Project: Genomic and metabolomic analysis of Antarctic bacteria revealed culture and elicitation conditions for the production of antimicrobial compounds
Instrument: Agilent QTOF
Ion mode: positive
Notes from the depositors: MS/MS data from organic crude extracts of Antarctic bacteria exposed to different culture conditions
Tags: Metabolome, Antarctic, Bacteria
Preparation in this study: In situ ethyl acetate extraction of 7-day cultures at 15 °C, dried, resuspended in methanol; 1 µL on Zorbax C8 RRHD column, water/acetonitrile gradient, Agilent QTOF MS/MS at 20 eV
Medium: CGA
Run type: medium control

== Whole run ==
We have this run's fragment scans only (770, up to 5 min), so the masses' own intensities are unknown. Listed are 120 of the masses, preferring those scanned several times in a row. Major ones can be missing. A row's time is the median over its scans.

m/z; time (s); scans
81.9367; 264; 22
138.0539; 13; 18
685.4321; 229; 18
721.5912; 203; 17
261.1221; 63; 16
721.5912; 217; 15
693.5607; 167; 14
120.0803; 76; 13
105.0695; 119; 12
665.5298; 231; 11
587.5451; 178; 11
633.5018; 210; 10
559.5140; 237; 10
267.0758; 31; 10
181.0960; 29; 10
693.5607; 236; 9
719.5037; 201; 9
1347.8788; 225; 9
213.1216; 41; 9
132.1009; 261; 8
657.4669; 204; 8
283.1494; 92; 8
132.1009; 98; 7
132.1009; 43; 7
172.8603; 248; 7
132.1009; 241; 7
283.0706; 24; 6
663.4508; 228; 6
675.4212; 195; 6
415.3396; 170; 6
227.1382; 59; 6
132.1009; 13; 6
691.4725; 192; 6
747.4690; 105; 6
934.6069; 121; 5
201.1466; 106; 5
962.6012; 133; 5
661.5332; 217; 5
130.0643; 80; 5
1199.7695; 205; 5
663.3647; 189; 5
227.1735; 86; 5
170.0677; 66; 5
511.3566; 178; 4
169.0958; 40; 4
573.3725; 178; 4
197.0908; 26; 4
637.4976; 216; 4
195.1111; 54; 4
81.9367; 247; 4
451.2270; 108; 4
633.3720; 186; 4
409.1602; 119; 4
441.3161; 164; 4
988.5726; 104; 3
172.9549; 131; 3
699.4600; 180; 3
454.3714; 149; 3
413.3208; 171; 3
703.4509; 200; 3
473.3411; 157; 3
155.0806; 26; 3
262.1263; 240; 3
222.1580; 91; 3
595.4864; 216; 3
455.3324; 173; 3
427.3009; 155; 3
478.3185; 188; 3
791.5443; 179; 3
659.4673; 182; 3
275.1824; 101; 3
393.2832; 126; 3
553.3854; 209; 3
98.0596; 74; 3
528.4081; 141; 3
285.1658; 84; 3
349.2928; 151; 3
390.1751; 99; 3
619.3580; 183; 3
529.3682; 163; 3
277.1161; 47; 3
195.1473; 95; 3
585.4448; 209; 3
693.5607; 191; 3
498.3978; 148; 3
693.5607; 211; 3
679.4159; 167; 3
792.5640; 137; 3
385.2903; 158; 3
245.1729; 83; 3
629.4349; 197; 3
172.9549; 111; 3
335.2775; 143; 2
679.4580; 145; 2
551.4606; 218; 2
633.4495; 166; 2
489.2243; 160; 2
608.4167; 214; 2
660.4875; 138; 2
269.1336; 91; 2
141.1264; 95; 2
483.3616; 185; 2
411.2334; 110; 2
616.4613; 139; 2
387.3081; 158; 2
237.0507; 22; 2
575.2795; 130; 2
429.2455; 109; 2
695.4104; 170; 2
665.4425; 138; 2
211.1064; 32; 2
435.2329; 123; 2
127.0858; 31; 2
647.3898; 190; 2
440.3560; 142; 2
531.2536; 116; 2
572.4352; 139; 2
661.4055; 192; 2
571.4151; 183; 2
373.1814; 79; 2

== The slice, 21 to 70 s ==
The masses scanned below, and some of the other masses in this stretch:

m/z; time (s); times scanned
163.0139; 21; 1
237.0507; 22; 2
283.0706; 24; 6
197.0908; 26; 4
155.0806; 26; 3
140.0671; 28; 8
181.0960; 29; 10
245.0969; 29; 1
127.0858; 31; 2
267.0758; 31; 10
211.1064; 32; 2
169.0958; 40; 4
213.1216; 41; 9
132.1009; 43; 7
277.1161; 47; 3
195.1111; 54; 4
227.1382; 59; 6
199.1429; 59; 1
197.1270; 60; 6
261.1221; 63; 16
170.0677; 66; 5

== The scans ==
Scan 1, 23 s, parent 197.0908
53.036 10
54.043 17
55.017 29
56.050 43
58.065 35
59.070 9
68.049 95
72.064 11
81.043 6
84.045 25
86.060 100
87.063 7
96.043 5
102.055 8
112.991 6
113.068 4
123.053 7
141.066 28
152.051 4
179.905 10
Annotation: Ion C9H13N2O3+, likely [M+H]+ of C9H12N2O3; structure open.
Candidates for C9H12N2O3 [M+H]+, with the chance of each: C=CCN1C(=O)N2CCCC2(O)C1=O (0.04); C=CCN1C(=O)C2CC(O)CN2C1=O (in silico) (0.03); C=CC1NC(=O)C2CC(O)CN2C1=O (in silico) (0.03); O=C1C2CC(O)CN2C(=O)N1C1CC1 (in silico) (0.03); other (0.87)
Peak assignments: 55.017 = C3H3O+; 56.050 = C3H6N+; 58.065 = C3H8N+; 68.049 = C4H6N+; 81.043 = C4H5N2+; 84.045 = C4H6NO+; 86.060 = C4H8NO+; 96.043 = C5H6NO+; 102.055 = C4H8NO2+ (loss of C5H5NO); 123.053 = C6H7N2O+ (loss of C3H6O2); 141.066 = C6H9N2O2+ (loss of C3H4O)

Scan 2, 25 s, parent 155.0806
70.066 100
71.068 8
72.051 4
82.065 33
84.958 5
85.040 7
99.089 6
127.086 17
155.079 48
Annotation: [M+H]+ of C7H10N2O2; probably Cyclo-prolylglycine, O=C1NCC(=O)N2CCCC12 or a near isomer. Likely class: Carboxylic acids and derivatives.
Peak assignments: 70.066 = C4H8N+ (loss of C3H3NO2); 82.065 = C5H8N+ (loss of C2H3NO2); 85.040 = C3H5N2O+ (loss of C4H6O); 127.086 = C6H11N2O+ (loss of CO); 155.079 = precursor

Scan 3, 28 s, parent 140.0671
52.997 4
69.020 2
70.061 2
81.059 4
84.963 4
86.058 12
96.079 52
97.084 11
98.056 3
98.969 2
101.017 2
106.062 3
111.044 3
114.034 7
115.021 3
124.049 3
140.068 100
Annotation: Ion formula probably C5H11NNaO2+. This scan alone may not settle the call.
Peak assignments: 96.079 = C4H11NNa+ (loss of CO2); 98.056 = C3H9NNaO+ (loss of C2H2O); 140.068 = precursor

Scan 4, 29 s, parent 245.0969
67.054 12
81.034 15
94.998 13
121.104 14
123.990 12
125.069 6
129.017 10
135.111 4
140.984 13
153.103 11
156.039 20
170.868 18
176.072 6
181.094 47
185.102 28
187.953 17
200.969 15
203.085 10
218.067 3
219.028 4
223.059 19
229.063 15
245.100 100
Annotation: Mass differences fit C2H2O to 203.085. Low-mass fragments fit 135.111 C5H15N2O2+. No formula scored well. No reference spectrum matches.

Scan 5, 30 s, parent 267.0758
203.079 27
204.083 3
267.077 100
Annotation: Ion formula probably C10H16N2NaO3S+.
Candidates for C10H16N2O3S [M+Na]+, with the chance of each: Cyclo(L-Pro-OMet), C[S+]([O-])CCC1NC(=O)C2CCCN2C1=O (0.41); other (0.59)
Peak assignments: 203.079 = C9H12N2NaO2+ (loss of CH4OS); 267.077 = precursor

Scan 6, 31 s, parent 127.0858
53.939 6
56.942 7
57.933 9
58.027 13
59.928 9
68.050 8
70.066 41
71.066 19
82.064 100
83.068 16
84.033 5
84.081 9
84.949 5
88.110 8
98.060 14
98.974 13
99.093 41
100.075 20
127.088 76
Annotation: Mass differences fit HCN to 100.075, CH3NO to 82.064. Low-mass fragments fit 84.081 C5H10N+, 70.066 C4H8N+, 68.050 C4H6N+. No formula scored well. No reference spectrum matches.

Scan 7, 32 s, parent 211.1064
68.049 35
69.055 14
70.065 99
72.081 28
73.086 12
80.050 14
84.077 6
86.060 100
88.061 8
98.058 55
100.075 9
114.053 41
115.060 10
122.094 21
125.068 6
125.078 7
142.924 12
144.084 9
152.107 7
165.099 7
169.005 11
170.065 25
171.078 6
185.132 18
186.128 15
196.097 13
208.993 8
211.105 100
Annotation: Ion C10H15N2O3+, likely [M+H]+ of C10H14N2O3; structure open. Likely class: Carboxylic acids and derivatives.
Candidates for C10H14N2O3 [M+H]+, with the chance of each: Cyclic-Pro-hyp, O=C1C2CC(O)CN2C(=O)C2CCCN12 (0.38); Pelopurin A, O=C1C2CCCN2C(=O)C2(O)CCCN12 (0.04); other (0.58)
Peak assignments: 68.049 = C4H6N+; 70.065 = C4H8N+; 72.081 = C4H10N+; 80.050 = C5H6N+; 86.060 = C4H8NO+; 100.075 = C5H10NO+; 114.053 = C5H8NO2+ (loss of C5H7NO); 152.107 = C9H14NO+ (loss of CHNO2); 211.105 = precursor

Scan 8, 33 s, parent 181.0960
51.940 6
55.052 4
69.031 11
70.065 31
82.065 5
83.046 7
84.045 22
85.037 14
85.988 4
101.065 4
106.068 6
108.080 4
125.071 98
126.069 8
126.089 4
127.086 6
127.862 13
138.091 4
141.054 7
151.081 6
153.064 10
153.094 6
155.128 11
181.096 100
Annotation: Ion formula probably C9H13N2O2+.
Peak assignments: 70.065 = C4H8N+; 82.065 = C5H8N+ (loss of C4H5NO2); 84.045 = C4H6NO+ (loss of C5H7NO); 108.080 = C7H10N+ (loss of C2H3NO2); 125.071 = C6H9N2O+ (loss of C3H4O); 127.086 = C6H11N2O+ (loss of C3H2O); 138.091 = C8H12NO+ (loss of HNCO); 153.064 = C7H9N2O2+ (loss of C2H4); 181.096 = precursor

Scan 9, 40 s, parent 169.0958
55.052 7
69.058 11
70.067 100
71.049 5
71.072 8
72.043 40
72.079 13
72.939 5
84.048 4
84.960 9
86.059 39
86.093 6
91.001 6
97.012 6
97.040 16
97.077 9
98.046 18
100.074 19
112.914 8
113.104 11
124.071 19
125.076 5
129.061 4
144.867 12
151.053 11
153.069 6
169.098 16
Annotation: Ion formula probably C8H13N2O2+.
Peak assignments: 55.052 = C4H7+; 71.049 = C4H7O+ (loss of C4H6N2O); 72.043 = C3H6NO+ (loss of C5H7NO); 72.079 = C4H10N+ (loss of C4H3NO2); 86.059 = C4H8NO+ (loss of C4H5NO); 97.040 = C4H5N2O+ (loss of C4H8O); 97.077 = C5H9N2+ (loss of C3H4O2); 100.074 = C5H10NO+ (loss of C3H3NO); 169.098 = precursor

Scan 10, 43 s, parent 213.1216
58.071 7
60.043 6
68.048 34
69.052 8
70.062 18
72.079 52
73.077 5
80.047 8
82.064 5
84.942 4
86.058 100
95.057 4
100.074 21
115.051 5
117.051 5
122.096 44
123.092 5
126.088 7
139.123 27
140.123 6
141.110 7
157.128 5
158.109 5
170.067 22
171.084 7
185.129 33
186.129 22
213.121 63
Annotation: Ion C10H17N2O3+, likely [M+H]+ of C10H16N2O3; structure open. Likely class: Carboxylic acids and derivatives. This scan alone may not settle the call.
Candidates for C10H16N2O3 [M+H]+, with the chance of each: CC(C)C1NC(=O)C2CC(O)CN2C1=O (0.43); CC(C)C1NC(=O)C2C(O)CCN2C1=O (0.06); other (0.51)
Peak assignments: 60.043 = C2H6NO+; 68.048 = C4H6N+; 73.077 = C3H9N2+; 82.064 = C5H8N+; 86.058 = C4H8NO+; 100.074 = C5H10NO+; 115.051 = C4H7N2O2+ (loss of C6H10O); 122.096 = C8H12N+ (loss of C2H5NO3); 123.092 = C7H11N2+ (loss of C3H6O3); 139.123 = C8H15N2+ (loss of C2H2O3); 185.129 = C9H17N2O2+ (loss of CO); 213.121 = precursor

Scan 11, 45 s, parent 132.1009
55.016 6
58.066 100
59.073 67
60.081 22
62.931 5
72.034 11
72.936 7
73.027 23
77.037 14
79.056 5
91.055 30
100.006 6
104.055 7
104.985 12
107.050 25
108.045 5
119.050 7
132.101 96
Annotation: Composition C6H14NO2+; not identified further. This scan alone may not settle the call.
Candidates, with the chance of each: (2-hydroxy-3-oxopropyl)-trimethylazanium, C[N+](C)(C)CC(O)C=O as [M]+ (0.17); Beta-alanine betaine, C[N+](C)(C)CCC(=O)[O-] as [M+H]+ (0.13); other (0.70)
Peak assignments: 55.016 = C3H3O+; 58.066 = C3H8N+ (loss of C3H6O2); 60.081 = C3H10N+ (loss of C3H4O2); 73.027 = C3H5O2+ (loss of C3H9N); 132.101 = precursor

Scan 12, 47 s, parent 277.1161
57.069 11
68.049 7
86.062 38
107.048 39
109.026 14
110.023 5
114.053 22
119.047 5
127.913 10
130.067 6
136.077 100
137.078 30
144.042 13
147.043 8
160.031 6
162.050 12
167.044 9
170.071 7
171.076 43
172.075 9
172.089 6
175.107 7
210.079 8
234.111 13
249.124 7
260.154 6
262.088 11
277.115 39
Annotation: Ion formula probably C14H17N2O4+.

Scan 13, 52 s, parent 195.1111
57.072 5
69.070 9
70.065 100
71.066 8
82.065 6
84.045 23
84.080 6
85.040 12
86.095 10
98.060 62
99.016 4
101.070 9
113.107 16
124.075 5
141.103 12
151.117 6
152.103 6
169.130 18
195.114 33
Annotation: Ion formula probably C10H15N2O2+. This scan alone may not settle the call.
Peak assignments: 69.070 = C5H9+; 70.065 = C4H8N+; 82.065 = C5H8N+; 84.045 = C4H6NO+; 84.080 = C5H10N+; 85.040 = C3H5N2O+; 86.095 = C5H12N+; 98.060 = C5H8NO+ (loss of C5H7NO); 101.070 = C4H9N2O+ (loss of C6H6O); 113.107 = C6H13N2+ (loss of C4H2O2); 124.075 = C7H10NO+ (loss of C3H5NO); 141.103 = C7H13N2O+ (loss of C3H2O); 195.114 = precursor

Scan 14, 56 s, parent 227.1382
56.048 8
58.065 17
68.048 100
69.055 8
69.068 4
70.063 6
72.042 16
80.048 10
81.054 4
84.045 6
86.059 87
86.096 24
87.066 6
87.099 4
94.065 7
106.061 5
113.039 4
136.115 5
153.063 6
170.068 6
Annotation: Tentatively cyclo(L-Leu-L-4-Hyp), CC(C)CC1NC(=O)C2CC(O)CN2C1=O or a related isomer (C11H18N2O3, [M+H]+). Likely class: Carboxylic acids and derivatives.
Candidates for C11H18N2O3 [M+H]+, with the chance of each: cyclo(L-Leu-L-4-Hyp), CC(C)CC1NC(=O)C2CC(O)CN2C1=O (0.22); CC(C)CC1NC(=O)C2C(O)CCN2C1=O (0.06); CCC(C)C1NC(=O)C2CC(O)CN2C1=O (0.04); CCC(C)C1NC(=O)C2C(O)CCN2C1=O (0.04); other (0.64)
Peak assignments: 56.048 = C3H6N+; 58.065 = C3H8N+; 68.048 = C4H6N+; 80.048 = C5H6N+; 84.045 = C4H6NO+; 86.059 = C4H8NO+; 86.096 = C5H12N+; 94.065 = C6H8N+; 113.039 = C9H5+

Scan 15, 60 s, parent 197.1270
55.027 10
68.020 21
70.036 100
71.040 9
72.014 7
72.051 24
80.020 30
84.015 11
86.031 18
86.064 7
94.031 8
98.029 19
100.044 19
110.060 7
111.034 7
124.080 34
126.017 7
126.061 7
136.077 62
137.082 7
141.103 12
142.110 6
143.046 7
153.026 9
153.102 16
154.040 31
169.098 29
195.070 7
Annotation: Composition C10H17N2O2+; not identified further. This scan alone may not settle the call. Much of the strong signal is not assigned to this ion.

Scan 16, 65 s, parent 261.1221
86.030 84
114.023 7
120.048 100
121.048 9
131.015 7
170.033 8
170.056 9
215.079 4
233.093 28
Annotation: Ion formula probably C14H17N2O3+. This scan alone may not settle the call.

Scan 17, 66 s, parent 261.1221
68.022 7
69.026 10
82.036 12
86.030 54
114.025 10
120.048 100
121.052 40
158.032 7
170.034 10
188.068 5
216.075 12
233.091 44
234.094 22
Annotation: Ion formula probably C14H17N2O3+. This scan alone may not settle the call.

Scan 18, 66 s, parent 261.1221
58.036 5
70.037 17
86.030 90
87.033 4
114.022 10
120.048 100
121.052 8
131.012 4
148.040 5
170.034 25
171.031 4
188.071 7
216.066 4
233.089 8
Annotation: Composition C14H17N2O3+; not identified further. This scan alone may not settle the call. Much of the strong signal is not assigned to this ion.

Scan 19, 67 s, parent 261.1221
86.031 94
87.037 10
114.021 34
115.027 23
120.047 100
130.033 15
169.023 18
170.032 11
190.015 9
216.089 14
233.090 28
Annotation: Composition C14H17N2O3+; not identified further. This scan alone may not settle the call.

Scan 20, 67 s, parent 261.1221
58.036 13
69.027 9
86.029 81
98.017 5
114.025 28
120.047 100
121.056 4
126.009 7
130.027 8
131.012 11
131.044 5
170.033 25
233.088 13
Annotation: Composition C14H17N2O3+; not identified further. This scan alone may not settle the call. Much of the strong signal is not assigned to this ion.

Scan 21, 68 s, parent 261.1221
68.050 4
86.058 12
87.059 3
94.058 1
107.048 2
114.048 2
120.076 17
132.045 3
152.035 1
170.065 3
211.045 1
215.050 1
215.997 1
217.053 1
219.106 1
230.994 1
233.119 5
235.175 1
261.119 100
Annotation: Low-mass fragments fit 86.058 C4H8NO+, 68.050 C4H6N+. No formula scored well. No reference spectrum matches.

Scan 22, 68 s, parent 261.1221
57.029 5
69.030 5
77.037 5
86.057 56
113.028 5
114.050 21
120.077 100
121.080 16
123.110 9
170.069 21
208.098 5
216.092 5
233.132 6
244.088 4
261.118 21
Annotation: Composition C14H17N2O3+; not identified further. This scan alone may not settle the call.
Peak assignments: 77.037 = C6H5+; 208.098 = C11H14NO3+ (loss of C3H3N)

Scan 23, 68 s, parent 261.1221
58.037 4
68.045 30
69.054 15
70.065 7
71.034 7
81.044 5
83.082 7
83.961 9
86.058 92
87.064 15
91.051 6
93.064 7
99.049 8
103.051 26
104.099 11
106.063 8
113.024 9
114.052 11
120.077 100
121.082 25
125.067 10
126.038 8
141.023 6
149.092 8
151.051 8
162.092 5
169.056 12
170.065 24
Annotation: Composition C14H17N2O3+; not identified further. This scan alone may not settle the call. Much of the strong signal is not assigned to this ion.

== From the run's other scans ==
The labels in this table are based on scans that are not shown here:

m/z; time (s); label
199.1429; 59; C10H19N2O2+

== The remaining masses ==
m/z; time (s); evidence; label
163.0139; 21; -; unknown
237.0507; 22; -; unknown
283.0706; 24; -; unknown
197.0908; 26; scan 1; probably C9H12N2O3 [M+H]+
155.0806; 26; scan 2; likely Cyclo-prolylglycine or an isomer, C7H10N2O2 [M+H]+
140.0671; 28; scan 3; tentatively C5H11NNaO2+
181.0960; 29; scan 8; tentatively C9H13N2O2+
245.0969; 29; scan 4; unknown
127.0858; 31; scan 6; unknown
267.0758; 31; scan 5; tentatively C10H16N2NaO3S+
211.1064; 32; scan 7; probably C10H14N2O3 [M+H]+
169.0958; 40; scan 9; tentatively C8H13N2O2+
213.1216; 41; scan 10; probably C10H16N2O3 [M+H]+
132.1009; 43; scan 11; probably C6H14NO2+
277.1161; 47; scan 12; tentatively C14H17N2O4+
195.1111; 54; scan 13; tentatively C10H15N2O2+
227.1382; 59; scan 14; tentatively cyclo(L-Leu-L-4-Hyp) or an isomer, C11H18N2O3 [M+H]+
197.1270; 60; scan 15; probably C10H17N2O2+ (the spectrum may be mixed)
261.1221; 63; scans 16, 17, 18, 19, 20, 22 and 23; tentatively C14H17N2O3+
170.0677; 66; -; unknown